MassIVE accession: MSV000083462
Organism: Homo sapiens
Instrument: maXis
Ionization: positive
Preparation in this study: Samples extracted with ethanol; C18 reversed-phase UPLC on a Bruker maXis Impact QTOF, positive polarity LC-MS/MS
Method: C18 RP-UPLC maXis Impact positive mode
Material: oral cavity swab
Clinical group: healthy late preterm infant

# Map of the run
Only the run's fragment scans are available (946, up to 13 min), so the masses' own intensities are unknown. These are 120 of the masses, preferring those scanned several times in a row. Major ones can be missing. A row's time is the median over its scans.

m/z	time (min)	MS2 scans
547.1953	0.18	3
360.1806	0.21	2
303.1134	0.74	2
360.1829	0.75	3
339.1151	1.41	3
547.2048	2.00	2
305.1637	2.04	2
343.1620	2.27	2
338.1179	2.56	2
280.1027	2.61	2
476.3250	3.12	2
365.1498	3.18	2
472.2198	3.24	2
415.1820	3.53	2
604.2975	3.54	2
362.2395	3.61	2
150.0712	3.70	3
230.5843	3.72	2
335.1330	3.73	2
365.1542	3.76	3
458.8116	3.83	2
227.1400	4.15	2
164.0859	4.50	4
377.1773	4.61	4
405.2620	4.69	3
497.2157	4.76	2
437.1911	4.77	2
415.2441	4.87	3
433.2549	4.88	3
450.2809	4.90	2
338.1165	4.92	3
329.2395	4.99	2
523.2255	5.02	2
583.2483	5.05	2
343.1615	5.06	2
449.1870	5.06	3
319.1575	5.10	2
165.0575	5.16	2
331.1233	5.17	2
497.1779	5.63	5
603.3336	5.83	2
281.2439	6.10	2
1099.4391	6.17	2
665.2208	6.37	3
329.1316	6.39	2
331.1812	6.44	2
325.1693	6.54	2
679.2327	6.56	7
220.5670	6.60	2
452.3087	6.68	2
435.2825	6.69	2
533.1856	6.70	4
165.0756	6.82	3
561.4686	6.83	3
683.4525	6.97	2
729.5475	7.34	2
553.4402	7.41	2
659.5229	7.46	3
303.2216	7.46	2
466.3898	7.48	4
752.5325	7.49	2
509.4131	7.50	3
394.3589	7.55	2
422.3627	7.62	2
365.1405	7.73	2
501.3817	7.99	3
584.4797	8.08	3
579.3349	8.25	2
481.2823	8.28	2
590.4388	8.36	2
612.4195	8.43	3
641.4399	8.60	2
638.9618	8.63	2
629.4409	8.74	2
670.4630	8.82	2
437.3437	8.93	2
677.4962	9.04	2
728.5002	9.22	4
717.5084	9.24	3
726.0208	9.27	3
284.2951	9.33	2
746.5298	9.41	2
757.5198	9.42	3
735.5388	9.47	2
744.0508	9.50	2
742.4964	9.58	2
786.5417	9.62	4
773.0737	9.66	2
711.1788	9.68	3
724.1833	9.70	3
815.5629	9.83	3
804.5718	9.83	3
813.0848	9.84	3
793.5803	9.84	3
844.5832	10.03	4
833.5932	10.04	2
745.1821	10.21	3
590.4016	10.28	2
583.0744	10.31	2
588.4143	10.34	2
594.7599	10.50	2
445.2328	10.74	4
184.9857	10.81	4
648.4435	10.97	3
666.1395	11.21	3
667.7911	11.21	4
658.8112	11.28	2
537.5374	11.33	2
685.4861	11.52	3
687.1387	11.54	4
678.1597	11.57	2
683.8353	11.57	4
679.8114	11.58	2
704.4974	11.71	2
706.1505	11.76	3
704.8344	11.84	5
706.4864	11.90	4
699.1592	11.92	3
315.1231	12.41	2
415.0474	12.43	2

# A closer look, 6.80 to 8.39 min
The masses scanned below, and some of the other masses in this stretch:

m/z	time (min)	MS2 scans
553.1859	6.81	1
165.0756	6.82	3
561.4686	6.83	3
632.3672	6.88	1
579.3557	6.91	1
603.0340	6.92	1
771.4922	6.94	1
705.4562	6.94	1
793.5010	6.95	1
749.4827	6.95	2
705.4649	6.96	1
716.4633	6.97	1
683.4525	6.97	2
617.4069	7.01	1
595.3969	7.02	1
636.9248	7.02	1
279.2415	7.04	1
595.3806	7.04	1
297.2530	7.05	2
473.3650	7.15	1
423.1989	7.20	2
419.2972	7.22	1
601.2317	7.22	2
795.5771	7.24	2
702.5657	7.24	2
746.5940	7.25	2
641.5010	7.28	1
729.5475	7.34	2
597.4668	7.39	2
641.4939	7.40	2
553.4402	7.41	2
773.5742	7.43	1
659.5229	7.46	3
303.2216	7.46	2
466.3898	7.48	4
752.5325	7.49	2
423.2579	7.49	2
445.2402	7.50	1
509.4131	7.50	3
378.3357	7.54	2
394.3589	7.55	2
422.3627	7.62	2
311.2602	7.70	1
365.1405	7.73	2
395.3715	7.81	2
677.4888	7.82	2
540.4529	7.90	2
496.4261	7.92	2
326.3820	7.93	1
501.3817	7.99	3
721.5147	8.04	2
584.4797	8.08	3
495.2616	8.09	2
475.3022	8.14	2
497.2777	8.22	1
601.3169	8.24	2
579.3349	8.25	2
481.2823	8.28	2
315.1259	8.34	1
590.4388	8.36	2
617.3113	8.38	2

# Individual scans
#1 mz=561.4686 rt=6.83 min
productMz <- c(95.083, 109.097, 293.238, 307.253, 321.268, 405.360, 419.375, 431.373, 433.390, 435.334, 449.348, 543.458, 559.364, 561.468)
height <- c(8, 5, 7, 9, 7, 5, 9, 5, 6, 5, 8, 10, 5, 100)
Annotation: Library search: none. Formula: undetermined. Mass differences fit H2O to 543.458.

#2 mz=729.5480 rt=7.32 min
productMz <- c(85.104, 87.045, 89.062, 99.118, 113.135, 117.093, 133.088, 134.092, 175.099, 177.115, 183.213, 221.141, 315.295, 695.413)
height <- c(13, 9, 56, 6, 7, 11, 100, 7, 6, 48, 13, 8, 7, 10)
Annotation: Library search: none. Formula: undetermined. Fragments with one fitting formula: 99.118 C7H15+, 89.062 C4H9O2+, 87.045 C4H7O2+. Possible markers: 89.062 (polyethylene glycol unit).

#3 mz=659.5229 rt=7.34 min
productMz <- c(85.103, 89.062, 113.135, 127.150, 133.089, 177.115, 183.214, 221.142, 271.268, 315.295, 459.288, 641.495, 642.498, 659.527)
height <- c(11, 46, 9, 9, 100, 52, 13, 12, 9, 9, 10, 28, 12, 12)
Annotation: Ion formula probably C39H72NaO6+. This spectrum alone may not be enough to confirm it. Some main peaks are unassigned, so the spectrum may be mixed.

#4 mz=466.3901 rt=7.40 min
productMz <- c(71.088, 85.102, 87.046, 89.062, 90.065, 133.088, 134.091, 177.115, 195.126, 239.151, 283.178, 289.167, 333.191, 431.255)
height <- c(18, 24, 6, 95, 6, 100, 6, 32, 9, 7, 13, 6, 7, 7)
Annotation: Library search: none. Formula: undetermined. Fragments with one fitting formula: 89.062 C4H9O2+, 85.102 C6H13+. Possible markers: 89.062 (polyethylene glycol unit).

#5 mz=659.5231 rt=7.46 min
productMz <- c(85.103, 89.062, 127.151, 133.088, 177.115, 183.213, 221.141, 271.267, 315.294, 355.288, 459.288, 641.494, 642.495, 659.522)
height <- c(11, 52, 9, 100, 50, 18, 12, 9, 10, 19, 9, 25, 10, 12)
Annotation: Ion formula probably C39H72NaO6+. This spectrum alone may not be enough to confirm it. Some main peaks are unassigned, so the spectrum may be mixed.

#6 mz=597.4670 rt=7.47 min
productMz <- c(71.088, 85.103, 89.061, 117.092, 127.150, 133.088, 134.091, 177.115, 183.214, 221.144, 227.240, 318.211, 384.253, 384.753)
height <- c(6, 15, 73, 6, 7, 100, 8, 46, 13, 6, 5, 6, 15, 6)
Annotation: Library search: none. Formula: undetermined. Fragments with one fitting formula: 127.150 C9H19+, 89.061 C4H9O2+, 85.103 C6H13+. Possible markers: 89.061 (polyethylene glycol unit).

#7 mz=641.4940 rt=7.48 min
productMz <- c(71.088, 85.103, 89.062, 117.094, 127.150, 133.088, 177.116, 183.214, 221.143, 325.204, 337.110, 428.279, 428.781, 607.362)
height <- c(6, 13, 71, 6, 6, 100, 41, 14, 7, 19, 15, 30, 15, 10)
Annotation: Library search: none. Formula: undetermined. Fragments with one fitting formula: 127.150 C9H19+, 85.103 C6H13+.

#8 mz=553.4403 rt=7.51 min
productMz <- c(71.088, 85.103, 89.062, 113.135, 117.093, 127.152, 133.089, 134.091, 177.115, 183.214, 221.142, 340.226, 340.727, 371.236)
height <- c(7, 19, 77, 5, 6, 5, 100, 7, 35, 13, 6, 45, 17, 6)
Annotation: Ion formula probably C28H61N2O8+. Another ion of the same compound would help confirm this. Estimated probability 0.88.

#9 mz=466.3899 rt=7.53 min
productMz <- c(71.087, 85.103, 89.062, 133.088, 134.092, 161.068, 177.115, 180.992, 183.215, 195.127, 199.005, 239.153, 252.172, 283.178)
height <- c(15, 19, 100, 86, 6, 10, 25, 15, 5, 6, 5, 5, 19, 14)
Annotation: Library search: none. Formula: undetermined. Fragments with one fitting formula: 89.062 C4H9O2+, 85.103 C6H13+, 71.087 C5H11+. Possible markers: 89.062 (polyethylene glycol unit).

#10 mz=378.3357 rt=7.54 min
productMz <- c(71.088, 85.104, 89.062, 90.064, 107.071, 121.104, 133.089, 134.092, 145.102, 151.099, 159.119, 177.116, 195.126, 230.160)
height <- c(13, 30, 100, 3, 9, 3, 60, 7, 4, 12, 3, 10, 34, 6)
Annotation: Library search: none. Formula: undetermined. Fragments with one fitting formula: 89.062 C4H9O2+, 71.088 C5H11+. Possible markers: 89.062 (polyethylene glycol unit).

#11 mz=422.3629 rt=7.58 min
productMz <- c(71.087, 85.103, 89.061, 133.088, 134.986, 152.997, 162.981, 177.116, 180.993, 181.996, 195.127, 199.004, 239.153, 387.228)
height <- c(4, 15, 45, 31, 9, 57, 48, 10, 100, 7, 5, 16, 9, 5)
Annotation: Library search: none. Formula: undetermined. Fragments with one fitting formula: 89.061 C4H9O2+, 85.103 C6H13+. Possible markers: 89.061 (polyethylene glycol unit).

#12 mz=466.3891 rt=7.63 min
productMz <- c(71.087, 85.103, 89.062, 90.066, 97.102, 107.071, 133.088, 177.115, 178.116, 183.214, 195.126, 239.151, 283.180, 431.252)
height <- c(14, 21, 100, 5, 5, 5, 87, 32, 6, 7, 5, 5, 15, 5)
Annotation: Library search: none. Formula: undetermined. Fragments with one fitting formula: 89.062 C4H9O2+, 85.103 C6H13+, 71.087 C5H11+. Possible markers: 89.062 (polyethylene glycol unit).

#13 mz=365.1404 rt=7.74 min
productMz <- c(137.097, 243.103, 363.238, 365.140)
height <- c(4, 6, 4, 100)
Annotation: C20H22NaO5+; most likely C20H22O5 as [M+Na]+. No structure assigned. This scan alone may not settle the call. Estimated probability 0.83.
Structure candidates for C20H22O5 [M+Na]+, most likely first:
  Di(propylene glycol) dibenzoate, CC(COCC(C)OC(=O)c1ccccc1)OC(=O)c1ccccc1, p=23%
  2-(2-benzoyloxypropoxy)propyl benzoate, CC(COC(=O)c1ccccc1)OCC(C)OC(=O)c1ccccc1, p=16%
  3-(3-benzoyloxypropoxy)propyl benzoate, O=C(OCCCOCCCOC(=O)c1ccccc1)c1ccccc1, p=12%
  2-(1-benzoyloxypropan-2-yloxy)propyl benzoate, CC(COC(=O)c1ccccc1)OC(C)COC(=O)c1ccccc1, p=5%
  something else, p=44%

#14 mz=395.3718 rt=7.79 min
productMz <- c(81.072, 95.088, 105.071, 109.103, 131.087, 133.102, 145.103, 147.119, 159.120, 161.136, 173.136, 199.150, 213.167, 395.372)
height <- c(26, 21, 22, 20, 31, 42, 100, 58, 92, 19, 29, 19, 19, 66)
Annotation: Ion formula probably C29H47+. This scan alone may not settle the call. Estimated probability 0.90.

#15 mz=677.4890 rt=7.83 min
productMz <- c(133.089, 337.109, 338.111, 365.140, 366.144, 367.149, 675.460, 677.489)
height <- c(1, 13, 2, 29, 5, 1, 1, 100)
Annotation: Ion formula probably C34H70NaO11+. Another ion of the same compound would help confirm this.

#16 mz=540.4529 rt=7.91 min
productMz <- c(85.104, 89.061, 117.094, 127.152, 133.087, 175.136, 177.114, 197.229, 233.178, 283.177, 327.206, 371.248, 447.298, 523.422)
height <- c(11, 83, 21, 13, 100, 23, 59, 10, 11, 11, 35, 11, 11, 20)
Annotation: Ion formula probably C28H62NO8+. This scan alone may not settle the call. Estimated probability 0.74.

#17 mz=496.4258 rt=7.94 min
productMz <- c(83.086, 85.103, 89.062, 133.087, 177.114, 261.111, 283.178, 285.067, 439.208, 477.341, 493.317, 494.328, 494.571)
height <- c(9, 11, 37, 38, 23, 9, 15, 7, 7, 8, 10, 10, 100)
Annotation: C26H58NO7+; most likely C26H54O7 as [M+NH4]+. No structure assigned. This scan alone may not settle the call. Estimated probability 0.85.
Structure candidates for C26H54O7 [M+NH4]+, most likely first:
  3,6,9,12,15,18-Hexaoxadotriacontan-1-ol, CCCCCCCCCCCCCCOCCOCCOCCOCCOCCOCCO, p=28%
  CCCCCCCCCCCCC(C)OCCOCCOCCOCCOCCOCCO (in silico), p=5%
  something else, p=67%

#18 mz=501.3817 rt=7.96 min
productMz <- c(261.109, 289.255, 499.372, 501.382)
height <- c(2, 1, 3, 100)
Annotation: Appears at about the same time as scan 17, and together they fit one molecule, C26H54O7, as [M+NH4]+ there and [M+Na]+ here. So this ion is probably C26H54NaO7+.

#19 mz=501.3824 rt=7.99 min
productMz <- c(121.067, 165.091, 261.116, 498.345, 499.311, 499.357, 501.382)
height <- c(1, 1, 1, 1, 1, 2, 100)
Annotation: Elutes with scan 17, and together they fit one molecule, C26H54O7, as [M+NH4]+ there and [M+Na]+ here. So this ion is probably C26H54NaO7+.

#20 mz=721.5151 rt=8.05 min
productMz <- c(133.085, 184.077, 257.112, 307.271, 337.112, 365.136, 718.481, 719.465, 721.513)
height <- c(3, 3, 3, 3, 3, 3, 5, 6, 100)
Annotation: Ion formula probably C36H74NaO12+. Another ion of the same compound would help confirm this.

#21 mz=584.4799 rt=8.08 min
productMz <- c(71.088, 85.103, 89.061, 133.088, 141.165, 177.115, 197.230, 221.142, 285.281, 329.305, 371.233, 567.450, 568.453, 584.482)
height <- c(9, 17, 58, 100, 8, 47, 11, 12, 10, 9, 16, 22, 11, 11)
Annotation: Ion formula probably C30H66NO9+. This scan alone may not settle the call. Estimated probability 0.63.

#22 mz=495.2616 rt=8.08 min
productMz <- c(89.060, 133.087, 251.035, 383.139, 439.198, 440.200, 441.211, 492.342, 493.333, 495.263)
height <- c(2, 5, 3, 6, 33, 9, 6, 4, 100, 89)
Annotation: Ion formula probably C30H40O4P+. This scan alone may not settle the call.

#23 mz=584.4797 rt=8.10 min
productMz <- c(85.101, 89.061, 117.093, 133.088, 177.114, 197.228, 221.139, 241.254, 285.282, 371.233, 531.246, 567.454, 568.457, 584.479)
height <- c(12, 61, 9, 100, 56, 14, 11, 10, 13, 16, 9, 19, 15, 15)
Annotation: Ion formula probably C30H66NO9+. This scan alone may not settle the call. Estimated probability 0.68.

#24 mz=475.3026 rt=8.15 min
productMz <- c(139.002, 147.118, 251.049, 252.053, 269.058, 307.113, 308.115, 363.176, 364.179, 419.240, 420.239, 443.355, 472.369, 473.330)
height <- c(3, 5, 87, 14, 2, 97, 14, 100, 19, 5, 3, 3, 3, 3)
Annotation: Fragments: 419.240 C24H36O4P+, 363.176 C20H28O4P+, 307.113 C16H20O4P+, 147.118 C11H15+. C28H44O4P+; most likely C28H43O4P as [M+H]+. No structure assigned. Estimated probability 0.89. Likely class: Organic phosphoric acids and derivatives.

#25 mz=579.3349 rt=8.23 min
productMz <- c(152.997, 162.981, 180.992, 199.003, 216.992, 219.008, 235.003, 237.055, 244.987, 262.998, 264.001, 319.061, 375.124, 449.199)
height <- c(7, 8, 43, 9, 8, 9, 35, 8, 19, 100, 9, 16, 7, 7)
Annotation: Ion formula probably C28H52O10P+. This scan alone may not settle the call.

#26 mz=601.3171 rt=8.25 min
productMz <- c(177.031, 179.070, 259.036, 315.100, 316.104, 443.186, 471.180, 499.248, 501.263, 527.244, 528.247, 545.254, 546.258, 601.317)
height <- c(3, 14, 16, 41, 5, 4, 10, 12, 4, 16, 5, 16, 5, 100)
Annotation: C28H51NaO10P+; most likely C28H51O10P as [M+Na]+. No structure assigned. This scan alone may not settle the call. Estimated probability 0.77.

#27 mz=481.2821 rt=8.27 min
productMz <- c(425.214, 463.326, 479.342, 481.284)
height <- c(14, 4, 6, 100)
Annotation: Ion formula probably C32H37N2O2+. This scan alone may not settle the call.

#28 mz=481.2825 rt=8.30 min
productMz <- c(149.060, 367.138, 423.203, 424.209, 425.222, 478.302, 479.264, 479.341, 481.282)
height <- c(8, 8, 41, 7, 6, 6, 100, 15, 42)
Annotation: Ion formula probably C32H37N2O2+. This scan alone may not settle the call.

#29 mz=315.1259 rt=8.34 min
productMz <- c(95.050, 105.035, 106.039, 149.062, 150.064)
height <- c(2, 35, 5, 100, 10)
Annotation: Likely Diethylene glycol dibenzoate, O=C(OCCOCCOC(=O)c1ccccc1)c1ccccc1 or a close isomer (C18H18O5, [M+H]+). Estimated probability 0.89.
Structure candidates for C18H18O5 [M+H]+, most likely first:
  Diethylene glycol dibenzoate, O=C(OCCOCCOC(=O)c1ccccc1)c1ccccc1, p=45%
  something else, p=55%

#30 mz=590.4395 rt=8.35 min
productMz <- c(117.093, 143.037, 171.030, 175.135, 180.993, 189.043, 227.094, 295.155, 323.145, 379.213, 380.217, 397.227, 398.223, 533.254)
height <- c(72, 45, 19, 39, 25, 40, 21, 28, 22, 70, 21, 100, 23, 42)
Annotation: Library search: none. Ranked ion formulas (unconfirmed): C35H60NO6+ 0.21. Fragments with one fitting formula: 117.093 C6H13O2+.

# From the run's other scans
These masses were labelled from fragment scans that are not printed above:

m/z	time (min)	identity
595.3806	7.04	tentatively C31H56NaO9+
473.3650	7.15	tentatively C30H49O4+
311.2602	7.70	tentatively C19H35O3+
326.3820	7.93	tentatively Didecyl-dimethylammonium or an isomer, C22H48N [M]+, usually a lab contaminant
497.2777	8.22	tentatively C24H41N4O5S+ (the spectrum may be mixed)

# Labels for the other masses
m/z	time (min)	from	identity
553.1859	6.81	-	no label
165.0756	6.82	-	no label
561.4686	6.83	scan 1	no label
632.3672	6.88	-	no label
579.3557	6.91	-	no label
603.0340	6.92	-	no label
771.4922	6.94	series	probably a PEG-type polymer or detergent, one of a series with steps of C2H4O
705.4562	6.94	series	probably a PEG-type polymer or detergent, one of a series with steps of C2H4O
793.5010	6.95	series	probably a PEG-type polymer or detergent, one of a series with steps of C2H4O
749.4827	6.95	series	probably a PEG-type polymer or detergent, one of a series with steps of C2H4O
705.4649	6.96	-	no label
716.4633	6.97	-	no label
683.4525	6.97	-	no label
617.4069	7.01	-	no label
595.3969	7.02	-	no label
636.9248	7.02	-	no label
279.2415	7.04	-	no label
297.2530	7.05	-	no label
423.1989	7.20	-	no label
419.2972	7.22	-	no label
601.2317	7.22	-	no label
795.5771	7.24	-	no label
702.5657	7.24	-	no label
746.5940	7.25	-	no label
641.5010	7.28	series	probably a PEG-type polymer or detergent, one of a series with steps of C2H4O
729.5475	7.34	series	probably a PEG-type polymer or detergent, one of a series with steps of C2H4O
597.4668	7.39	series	probably a PEG-type polymer or detergent, one of a series with steps of C2H4O
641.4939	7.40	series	probably a PEG-type polymer or detergent, one of a series with steps of C2H4O
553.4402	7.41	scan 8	tentatively C28H61N2O8+
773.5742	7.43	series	probably a PEG-type polymer or detergent, one of a series with steps of C2H4O
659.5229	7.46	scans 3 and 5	tentatively C39H72NaO6+ (the spectrum may be mixed)
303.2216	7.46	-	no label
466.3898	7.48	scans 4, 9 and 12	no label
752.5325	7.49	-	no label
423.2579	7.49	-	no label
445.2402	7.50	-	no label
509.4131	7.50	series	probably a PEG-type polymer or detergent, one of a series with steps of C2H4O
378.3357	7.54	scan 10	no label
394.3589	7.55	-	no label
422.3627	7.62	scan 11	no label
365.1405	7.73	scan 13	probably C20H22O5 [M+Na]+
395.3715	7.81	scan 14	tentatively C29H47+
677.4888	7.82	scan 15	tentatively C34H70NaO11+
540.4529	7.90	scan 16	tentatively C28H62NO8+, in a PEG-type series, so probably a contaminant
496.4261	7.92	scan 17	probably C26H54O7 [M+NH4]+, in a PEG-type series, so probably a contaminant
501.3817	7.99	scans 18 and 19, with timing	probably [M+Na]+ of the molecule that gives 496.4261 (C26H54O7), in a PEG-type series, so probably a contaminant
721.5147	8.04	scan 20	tentatively C36H74NaO12+
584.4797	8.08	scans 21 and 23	tentatively C30H66NO9+, in a PEG-type series, so probably a contaminant
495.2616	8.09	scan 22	tentatively C30H40O4P+
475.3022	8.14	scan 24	probably C28H43O4P [M+H]+
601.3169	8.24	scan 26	probably C28H51O10P [M+Na]+
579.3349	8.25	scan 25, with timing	probably [M+H]+ of the molecule that gives 601.3169 (C28H51O10P)
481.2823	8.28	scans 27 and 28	tentatively C32H37N2O2+
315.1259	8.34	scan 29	likely Diethylene glycol dibenzoate or an isomer, C18H18O5 [M+H]+, usually a lab contaminant
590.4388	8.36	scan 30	no label
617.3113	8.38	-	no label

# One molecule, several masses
- At 7.92 min, 2 masses probably come from one molecule, C26H54O7, in a PEG-type series, so probably a contaminant: 496.4261 [M+NH4]+ and 501.3817 [M+Na]+.
- At 8.24 min, 2 masses probably come from one molecule, C28H51O10P: 601.3169 [M+Na]+ and 579.3349 [M+H]+.